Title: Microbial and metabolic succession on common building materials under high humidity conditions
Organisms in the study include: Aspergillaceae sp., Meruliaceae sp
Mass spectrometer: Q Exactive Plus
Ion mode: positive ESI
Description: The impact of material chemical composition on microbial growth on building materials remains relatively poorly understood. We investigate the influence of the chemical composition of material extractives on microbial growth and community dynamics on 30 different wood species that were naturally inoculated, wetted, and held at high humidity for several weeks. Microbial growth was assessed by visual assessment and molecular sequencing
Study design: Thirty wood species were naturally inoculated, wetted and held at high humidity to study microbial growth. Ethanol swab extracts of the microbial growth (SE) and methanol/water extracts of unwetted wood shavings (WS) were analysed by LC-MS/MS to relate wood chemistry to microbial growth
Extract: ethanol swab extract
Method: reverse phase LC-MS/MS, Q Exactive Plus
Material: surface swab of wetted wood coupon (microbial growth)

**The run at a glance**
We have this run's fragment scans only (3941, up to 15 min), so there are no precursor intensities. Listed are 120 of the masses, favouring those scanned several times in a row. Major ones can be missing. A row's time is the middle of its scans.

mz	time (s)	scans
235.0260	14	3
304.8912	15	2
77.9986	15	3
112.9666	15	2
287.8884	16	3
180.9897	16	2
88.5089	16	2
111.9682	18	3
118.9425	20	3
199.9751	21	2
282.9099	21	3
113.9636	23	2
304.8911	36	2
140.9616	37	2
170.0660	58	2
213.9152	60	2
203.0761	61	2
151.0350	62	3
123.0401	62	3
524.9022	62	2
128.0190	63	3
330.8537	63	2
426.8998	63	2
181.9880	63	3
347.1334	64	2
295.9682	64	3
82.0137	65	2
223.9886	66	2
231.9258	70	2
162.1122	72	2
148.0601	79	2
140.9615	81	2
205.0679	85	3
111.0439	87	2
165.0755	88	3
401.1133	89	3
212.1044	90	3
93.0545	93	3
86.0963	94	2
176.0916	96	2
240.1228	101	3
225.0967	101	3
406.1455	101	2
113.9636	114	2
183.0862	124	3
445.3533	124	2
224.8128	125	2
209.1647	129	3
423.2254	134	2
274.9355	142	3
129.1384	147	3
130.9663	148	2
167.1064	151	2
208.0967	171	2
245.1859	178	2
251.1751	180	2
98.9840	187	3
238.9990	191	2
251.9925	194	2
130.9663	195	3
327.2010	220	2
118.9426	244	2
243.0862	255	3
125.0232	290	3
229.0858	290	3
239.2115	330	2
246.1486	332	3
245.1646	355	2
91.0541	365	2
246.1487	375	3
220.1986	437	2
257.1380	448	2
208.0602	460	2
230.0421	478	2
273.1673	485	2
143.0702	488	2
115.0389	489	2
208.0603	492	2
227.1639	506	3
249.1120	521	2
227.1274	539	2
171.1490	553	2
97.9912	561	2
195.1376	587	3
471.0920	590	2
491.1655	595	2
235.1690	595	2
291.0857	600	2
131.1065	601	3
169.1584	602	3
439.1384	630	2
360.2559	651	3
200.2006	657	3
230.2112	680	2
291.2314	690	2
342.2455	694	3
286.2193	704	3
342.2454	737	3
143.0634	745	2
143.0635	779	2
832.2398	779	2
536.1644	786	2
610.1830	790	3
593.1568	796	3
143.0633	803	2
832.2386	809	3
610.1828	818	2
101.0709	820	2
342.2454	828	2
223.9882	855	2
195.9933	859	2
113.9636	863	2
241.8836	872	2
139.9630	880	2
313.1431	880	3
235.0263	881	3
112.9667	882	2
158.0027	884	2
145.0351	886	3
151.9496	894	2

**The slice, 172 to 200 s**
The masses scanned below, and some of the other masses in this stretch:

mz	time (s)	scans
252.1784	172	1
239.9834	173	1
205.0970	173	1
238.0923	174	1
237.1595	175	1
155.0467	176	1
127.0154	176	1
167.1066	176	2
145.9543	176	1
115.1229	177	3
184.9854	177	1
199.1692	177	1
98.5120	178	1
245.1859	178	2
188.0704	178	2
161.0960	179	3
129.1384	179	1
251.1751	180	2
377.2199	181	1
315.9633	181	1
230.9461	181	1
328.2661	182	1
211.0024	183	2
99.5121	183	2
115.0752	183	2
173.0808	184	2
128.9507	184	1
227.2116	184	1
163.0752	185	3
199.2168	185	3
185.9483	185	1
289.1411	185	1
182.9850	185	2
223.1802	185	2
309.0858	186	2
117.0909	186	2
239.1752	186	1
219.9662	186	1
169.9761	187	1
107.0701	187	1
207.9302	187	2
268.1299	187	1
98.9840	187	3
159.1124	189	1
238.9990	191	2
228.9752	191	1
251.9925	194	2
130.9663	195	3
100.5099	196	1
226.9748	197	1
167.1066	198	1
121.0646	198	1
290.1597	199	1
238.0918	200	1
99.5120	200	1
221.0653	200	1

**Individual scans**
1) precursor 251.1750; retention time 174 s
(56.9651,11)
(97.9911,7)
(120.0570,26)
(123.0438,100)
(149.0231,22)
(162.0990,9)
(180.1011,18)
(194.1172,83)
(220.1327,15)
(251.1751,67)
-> C14H23N2O2+; most likely C14H22N2O2 as [M+H]+. No structure assigned. Confidence 0.99.
Peak formulas, by exact mass: 251.1751: precursor; 220.1327: C13H18NO2+ loss of CH5N; 194.1172: C11H16NO2+ loss of C3H7N; 180.1011: C10H14NO2+ loss of C4H9N; 123.0438: C7H7O2+; 120.0570: C8H8O+•

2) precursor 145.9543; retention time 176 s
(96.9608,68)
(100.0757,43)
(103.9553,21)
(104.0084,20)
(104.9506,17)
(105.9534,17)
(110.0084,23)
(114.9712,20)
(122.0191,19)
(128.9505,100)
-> Reads as inorganic or metal-containing ion. Confidence 0.80.

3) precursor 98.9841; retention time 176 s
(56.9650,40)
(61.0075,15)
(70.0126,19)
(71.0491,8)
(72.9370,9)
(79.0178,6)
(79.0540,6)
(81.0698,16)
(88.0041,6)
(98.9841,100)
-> The ion is H4O4P+. Possibly formed in the source.

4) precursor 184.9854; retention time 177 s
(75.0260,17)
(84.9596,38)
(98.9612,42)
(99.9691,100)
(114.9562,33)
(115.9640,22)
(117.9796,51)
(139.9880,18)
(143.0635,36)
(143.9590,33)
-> Reads as inorganic or metal-containing ion. Confidence 0.80.

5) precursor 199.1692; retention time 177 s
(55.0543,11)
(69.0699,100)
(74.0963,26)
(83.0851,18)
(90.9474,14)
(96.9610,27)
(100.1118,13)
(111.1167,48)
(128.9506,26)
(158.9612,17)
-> C12H23O2+; most likely C12H22O2 as [M+H]+. No structure assigned. This scan alone may not settle the call. Confidence 0.88.
Peak formulas, by exact mass: 111.1167: C8H15+ loss of C4H8O2; 83.0851: C6H11+; 69.0699: C5H9+; 55.0543: C4H7+

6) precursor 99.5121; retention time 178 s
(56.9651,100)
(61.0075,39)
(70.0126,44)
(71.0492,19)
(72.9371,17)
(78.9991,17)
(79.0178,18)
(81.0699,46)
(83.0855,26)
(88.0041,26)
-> No confident match or formula.

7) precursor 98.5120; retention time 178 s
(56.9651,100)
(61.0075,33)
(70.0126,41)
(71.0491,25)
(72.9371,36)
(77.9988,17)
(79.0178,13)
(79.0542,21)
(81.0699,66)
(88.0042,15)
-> Unknown.

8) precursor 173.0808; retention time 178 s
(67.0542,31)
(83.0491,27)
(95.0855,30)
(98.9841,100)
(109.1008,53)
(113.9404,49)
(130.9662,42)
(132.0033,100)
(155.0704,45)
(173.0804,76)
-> Tentative composition C8H13O4+. Possibly formed in the source. Much of the strong signal is not assigned to this ion.

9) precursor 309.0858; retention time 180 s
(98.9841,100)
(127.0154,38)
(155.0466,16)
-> The ion is C8H23O8P2+. Confidence 0.95. Likely class: Organic phosphoric acids and derivatives.
Peak formulas, by exact mass: 155.0466: C4H12O4P+; 127.0154: C2H8O4P+; 98.9841: H4O4P+

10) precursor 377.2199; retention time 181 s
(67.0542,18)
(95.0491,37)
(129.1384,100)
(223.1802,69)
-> Small ions: 129.1384 C7H17N2+, 95.0491 C6H7O+, 67.0542 C5H7+. Ranked ion formulas (unconfirmed): C17H34N2O5P+, score 0.16.

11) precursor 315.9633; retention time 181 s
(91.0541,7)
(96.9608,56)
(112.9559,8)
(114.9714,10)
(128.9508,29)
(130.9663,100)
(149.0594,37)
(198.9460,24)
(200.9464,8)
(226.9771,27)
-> Reads as inorganic or metal-containing ion. Confidence 0.80.

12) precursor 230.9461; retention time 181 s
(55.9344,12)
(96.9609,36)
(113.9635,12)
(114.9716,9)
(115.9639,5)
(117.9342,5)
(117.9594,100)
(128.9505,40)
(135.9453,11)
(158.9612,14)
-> Reads as inorganic or metal-containing ion. Confidence 0.80.

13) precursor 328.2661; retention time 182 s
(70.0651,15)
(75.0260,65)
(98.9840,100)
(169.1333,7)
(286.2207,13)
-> Small ions: 70.0651 C4H8N+. Often a marker: 70.0651 (proline immonium); isomers are possible.

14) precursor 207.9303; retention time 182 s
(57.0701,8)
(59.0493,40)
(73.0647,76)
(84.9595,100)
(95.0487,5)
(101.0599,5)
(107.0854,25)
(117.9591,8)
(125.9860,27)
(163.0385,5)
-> Unassigned.

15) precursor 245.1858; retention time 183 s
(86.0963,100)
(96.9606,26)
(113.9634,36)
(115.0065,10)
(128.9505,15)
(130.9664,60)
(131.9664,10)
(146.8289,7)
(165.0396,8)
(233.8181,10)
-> C12H25N2O3+; most likely C12H24N2O3 as [M+H]+. No structure assigned. Much of the strong signal is not assigned to this ion.

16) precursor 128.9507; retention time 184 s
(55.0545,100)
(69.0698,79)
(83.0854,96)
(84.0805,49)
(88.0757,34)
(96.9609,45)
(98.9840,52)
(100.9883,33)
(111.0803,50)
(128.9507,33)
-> Unknown.

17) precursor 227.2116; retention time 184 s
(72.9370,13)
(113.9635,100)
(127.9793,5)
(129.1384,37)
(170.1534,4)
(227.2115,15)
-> C13H27N2O+; most likely C13H26N2O as [M+H]+. No structure assigned. Much of the strong signal is not assigned to this ion.

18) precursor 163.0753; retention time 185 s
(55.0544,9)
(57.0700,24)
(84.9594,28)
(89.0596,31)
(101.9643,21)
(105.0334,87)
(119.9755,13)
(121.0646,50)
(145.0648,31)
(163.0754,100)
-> C10H11O2+; most likely C10H10O2 as [M+H]+. No structure assigned. Confidence 0.80.
Peak formulas, by exact mass: 163.0754: precursor; 145.0648: C10H9O+ loss of H2O; 121.0646: C8H9O+ loss of C2H2O; 105.0334: C7H5O+ loss of C3H6O; 55.0544: C4H7+
Candidates for C10H10O2 [M+H]+, with the chance of each: Benzoylacetone, CC(=O)CC(=O)c1ccccc1: 0.17; not listed: 0.83

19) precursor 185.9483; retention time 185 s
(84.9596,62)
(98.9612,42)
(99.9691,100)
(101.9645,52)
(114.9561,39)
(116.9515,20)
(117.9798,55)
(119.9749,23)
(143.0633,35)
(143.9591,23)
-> Reads as inorganic or metal-containing ion. Confidence 0.80.

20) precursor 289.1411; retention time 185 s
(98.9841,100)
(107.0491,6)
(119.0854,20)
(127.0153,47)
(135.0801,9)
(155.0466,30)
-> Small ions: 135.0801 C9H11O+, 119.0854 C9H11+, 107.0491 C7H7O+. Ranked ion formulas (unconfirmed): C15H22NaO4+, score 0.11.

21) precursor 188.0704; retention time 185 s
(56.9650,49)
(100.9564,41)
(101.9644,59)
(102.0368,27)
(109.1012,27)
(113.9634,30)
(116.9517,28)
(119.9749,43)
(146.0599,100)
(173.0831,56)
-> The ion is C11H10NO2+. This scan alone may not settle the call. Much of the strong signal is not assigned to this ion.

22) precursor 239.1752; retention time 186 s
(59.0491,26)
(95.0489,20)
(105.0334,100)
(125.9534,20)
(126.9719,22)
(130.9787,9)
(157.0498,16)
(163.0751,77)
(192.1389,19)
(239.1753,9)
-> Tentative composition C13H23N2O2+. Confidence 0.51.
Peak formulas, by exact mass: 239.1753: precursor; 192.1389: C12H18NO+ loss of CH5NO; 105.0334: C7H5O+; 95.0489: C6H7O+; 59.0491: C3H7O+

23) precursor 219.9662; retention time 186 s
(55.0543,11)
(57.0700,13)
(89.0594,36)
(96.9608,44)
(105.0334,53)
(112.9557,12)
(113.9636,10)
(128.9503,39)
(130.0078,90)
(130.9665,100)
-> Reads as iron adduct ion (FeC5H8O6+). Confidence 0.50.

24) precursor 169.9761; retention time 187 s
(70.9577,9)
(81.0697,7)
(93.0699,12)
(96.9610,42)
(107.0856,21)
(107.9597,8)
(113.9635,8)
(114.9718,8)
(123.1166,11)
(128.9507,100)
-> Reads as iron adduct ion (FeC4H6N2O2+). Confidence 0.97.

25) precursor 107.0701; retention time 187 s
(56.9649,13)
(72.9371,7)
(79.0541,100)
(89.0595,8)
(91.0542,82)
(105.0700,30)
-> The ion is C4H11O3+. This scan alone may not settle the call. Much of the strong signal is not assigned to this ion.

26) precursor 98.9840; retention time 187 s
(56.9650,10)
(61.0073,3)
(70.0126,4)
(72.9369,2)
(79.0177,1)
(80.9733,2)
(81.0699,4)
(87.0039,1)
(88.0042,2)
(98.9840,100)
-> Neutral losses: H2O to 80.9733.

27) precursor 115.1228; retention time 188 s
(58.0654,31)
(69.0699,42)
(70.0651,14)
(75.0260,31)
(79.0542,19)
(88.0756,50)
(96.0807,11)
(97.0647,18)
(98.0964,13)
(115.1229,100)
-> The ion is C6H15N2+.

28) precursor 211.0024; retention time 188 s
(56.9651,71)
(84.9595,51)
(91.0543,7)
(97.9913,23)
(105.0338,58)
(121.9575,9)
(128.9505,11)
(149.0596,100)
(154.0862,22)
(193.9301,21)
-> Unknown.

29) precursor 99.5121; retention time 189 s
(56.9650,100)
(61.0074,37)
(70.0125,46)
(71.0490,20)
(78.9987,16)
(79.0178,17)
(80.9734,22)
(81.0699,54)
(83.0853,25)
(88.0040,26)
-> No confident match or formula.

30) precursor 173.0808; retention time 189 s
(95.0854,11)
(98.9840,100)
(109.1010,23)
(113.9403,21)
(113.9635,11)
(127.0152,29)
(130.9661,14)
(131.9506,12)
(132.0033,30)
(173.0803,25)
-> Tentative composition C8H13O4+. Possibly formed in the source. Much of the strong signal is not assigned to this ion.

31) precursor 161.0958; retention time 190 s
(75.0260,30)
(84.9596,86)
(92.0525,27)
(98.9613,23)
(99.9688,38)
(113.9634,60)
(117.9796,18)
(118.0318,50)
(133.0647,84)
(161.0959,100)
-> Tentative composition C11H13O+. This spectrum alone may not be enough to confirm it. Much of the strong signal is not assigned to this ion.

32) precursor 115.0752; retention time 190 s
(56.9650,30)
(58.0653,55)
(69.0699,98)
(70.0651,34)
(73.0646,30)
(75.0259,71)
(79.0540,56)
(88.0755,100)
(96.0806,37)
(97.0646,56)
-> Neutral losses: H2O to 97.0646, 2 H2O to 79.0540, C2H2O to 73.0646, CH2O2 to 69.0699. Small ions: 97.0646 C6H9O+, 73.0646 C4H9O+, 70.0651 C4H8N+, 69.0699 C5H9+, 58.0653 C3H8N+. Often a marker: 70.0651 (proline immonium); isomers are possible.

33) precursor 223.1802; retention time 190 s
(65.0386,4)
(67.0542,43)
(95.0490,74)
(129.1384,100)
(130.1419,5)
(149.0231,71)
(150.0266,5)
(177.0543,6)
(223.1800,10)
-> C13H23N2O+; most likely C13H22N2O as [M+H]+. No structure assigned. Confidence 0.99.
Peak formulas, by exact mass: 223.1800: precursor; 129.1384: C7H17N2+ loss of C6H6O; 95.0490: C6H7O+; 67.0542: C5H7+; 65.0386: C5H5+
Candidates for C13H22N2O [M+H]+, with the chance of each: Nigragillin, CC=CC=CC(=O)N1CC(C)N(C)CC1C: 0.28; 1-(2,4,6-trimethylpiperazin-1-yl)hexa-2,4-dien-1-one, CC=CC=CC(=O)N1C(C)CN(C)CC1C: 0.10; not listed: 0.62

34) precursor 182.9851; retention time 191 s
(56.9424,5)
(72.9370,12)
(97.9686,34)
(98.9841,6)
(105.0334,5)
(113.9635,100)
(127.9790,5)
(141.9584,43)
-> Reads as inorganic or metal-containing ion. Confidence 0.80.

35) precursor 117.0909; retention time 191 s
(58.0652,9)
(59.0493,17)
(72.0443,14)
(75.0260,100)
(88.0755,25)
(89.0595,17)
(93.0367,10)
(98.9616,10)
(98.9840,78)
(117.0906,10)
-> C6H13O2+; most likely C6H12O2 as [M+H]+. No structure assigned. Much of the strong signal is not assigned to this ion.

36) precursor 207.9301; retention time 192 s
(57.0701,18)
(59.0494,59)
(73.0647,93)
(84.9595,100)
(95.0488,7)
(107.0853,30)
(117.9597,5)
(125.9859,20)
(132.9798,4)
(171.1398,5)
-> No annotation.

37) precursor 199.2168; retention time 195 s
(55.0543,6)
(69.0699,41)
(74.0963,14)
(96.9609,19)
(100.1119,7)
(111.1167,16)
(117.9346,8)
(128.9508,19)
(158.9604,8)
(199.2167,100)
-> C12H27N2+; most likely C12H26N2 as [M+H]+. No structure assigned. Confidence 0.92.
Peak formulas, by exact mass: 199.2167: precursor; 111.1167: C8H15+ loss of C4H12N2; 100.1119: C6H14N+ loss of C6H13N; 74.0963: C4H12N+; 69.0699: C5H9+; 55.0543: C4H7+

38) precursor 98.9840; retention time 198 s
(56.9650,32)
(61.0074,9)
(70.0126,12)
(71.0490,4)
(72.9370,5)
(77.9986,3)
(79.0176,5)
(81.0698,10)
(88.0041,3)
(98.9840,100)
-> Unknown.

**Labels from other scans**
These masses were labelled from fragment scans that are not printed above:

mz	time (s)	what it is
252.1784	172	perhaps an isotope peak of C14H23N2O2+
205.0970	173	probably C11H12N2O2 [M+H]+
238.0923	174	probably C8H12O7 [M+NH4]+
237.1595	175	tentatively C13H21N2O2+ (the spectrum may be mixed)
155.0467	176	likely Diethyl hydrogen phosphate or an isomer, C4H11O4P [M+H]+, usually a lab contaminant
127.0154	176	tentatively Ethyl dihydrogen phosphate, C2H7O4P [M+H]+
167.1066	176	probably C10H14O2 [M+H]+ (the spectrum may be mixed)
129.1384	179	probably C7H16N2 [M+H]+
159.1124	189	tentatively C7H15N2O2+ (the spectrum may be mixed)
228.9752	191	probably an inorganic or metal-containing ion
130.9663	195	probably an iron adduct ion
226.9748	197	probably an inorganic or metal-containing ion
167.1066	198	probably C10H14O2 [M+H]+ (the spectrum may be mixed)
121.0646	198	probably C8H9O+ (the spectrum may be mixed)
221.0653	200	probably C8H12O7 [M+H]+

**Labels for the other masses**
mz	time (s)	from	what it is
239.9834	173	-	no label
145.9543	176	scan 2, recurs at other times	probably an inorganic or metal-containing ion (perhaps background, or a peak's tail)
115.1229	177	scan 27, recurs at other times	probably C6H15N2+ (perhaps background, or a peak's tail)
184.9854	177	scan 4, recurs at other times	probably an inorganic or metal-containing ion (perhaps background, or a peak's tail)
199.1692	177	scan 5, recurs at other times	probably C12H22O2 [M+H]+ (perhaps background, or a peak's tail)
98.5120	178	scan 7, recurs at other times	no label (perhaps background, or a peak's tail)
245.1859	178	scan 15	probably C12H24N2O3 [M+H]+ (the spectrum may be mixed)
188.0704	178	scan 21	probably C11H10NO2+ (the spectrum may be mixed)
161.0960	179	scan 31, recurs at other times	tentatively C11H13O+ (the spectrum may be mixed) (perhaps background, or a peak's tail)
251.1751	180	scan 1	probably C14H22N2O2 [M+H]+
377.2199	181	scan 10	no label
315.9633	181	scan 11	probably an inorganic or metal-containing ion
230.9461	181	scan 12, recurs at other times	probably an inorganic or metal-containing ion (perhaps background, or a peak's tail)
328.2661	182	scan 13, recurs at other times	no label (perhaps background, or a peak's tail)
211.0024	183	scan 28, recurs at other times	no label (perhaps background, or a peak's tail)
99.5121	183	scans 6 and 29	no label
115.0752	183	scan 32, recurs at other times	no label (perhaps background, or a peak's tail)
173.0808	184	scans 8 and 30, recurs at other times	tentatively C8H13O4+ (the spectrum may be mixed) (perhaps background, or a peak's tail)
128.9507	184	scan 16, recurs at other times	no label (perhaps background, or a peak's tail)
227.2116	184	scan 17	probably C13H26N2O [M+H]+ (the spectrum may be mixed)
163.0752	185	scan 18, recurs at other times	probably C10H10O2 [M+H]+ (perhaps background, or a peak's tail)
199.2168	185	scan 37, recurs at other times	probably C12H26N2 [M+H]+ (perhaps background, or a peak's tail)
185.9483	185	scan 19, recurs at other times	probably an inorganic or metal-containing ion (perhaps background, or a peak's tail)
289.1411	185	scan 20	no label
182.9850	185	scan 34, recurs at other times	probably an inorganic or metal-containing ion (perhaps background, or a peak's tail)
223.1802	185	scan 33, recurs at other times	probably C13H22N2O [M+H]+ (perhaps background, or a peak's tail)
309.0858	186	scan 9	C8H23O8P2+
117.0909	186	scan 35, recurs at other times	probably C6H12O2 [M+H]+ (the spectrum may be mixed) (perhaps background, or a peak's tail)
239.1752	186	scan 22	tentatively C13H23N2O2+
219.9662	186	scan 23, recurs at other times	probably an iron adduct ion (perhaps background, or a peak's tail)
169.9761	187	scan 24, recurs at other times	probably an iron adduct ion (perhaps background, or a peak's tail)
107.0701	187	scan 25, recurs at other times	probably C4H11O3+ (the spectrum may be mixed) (perhaps background, or a peak's tail)
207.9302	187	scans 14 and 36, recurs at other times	no label (perhaps background, or a peak's tail)
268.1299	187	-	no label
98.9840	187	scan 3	probably H4O4P+
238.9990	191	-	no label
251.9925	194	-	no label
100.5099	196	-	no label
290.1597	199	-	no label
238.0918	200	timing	probably [M+NH4]+ of the molecule that gives 221.0653 (C8H12O7)
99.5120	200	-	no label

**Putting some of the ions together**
- At 200 s, 2 masses probably come from one molecule, C8H12O7: 221.0653 [M+H]+ and 238.0918 [M+NH4]+.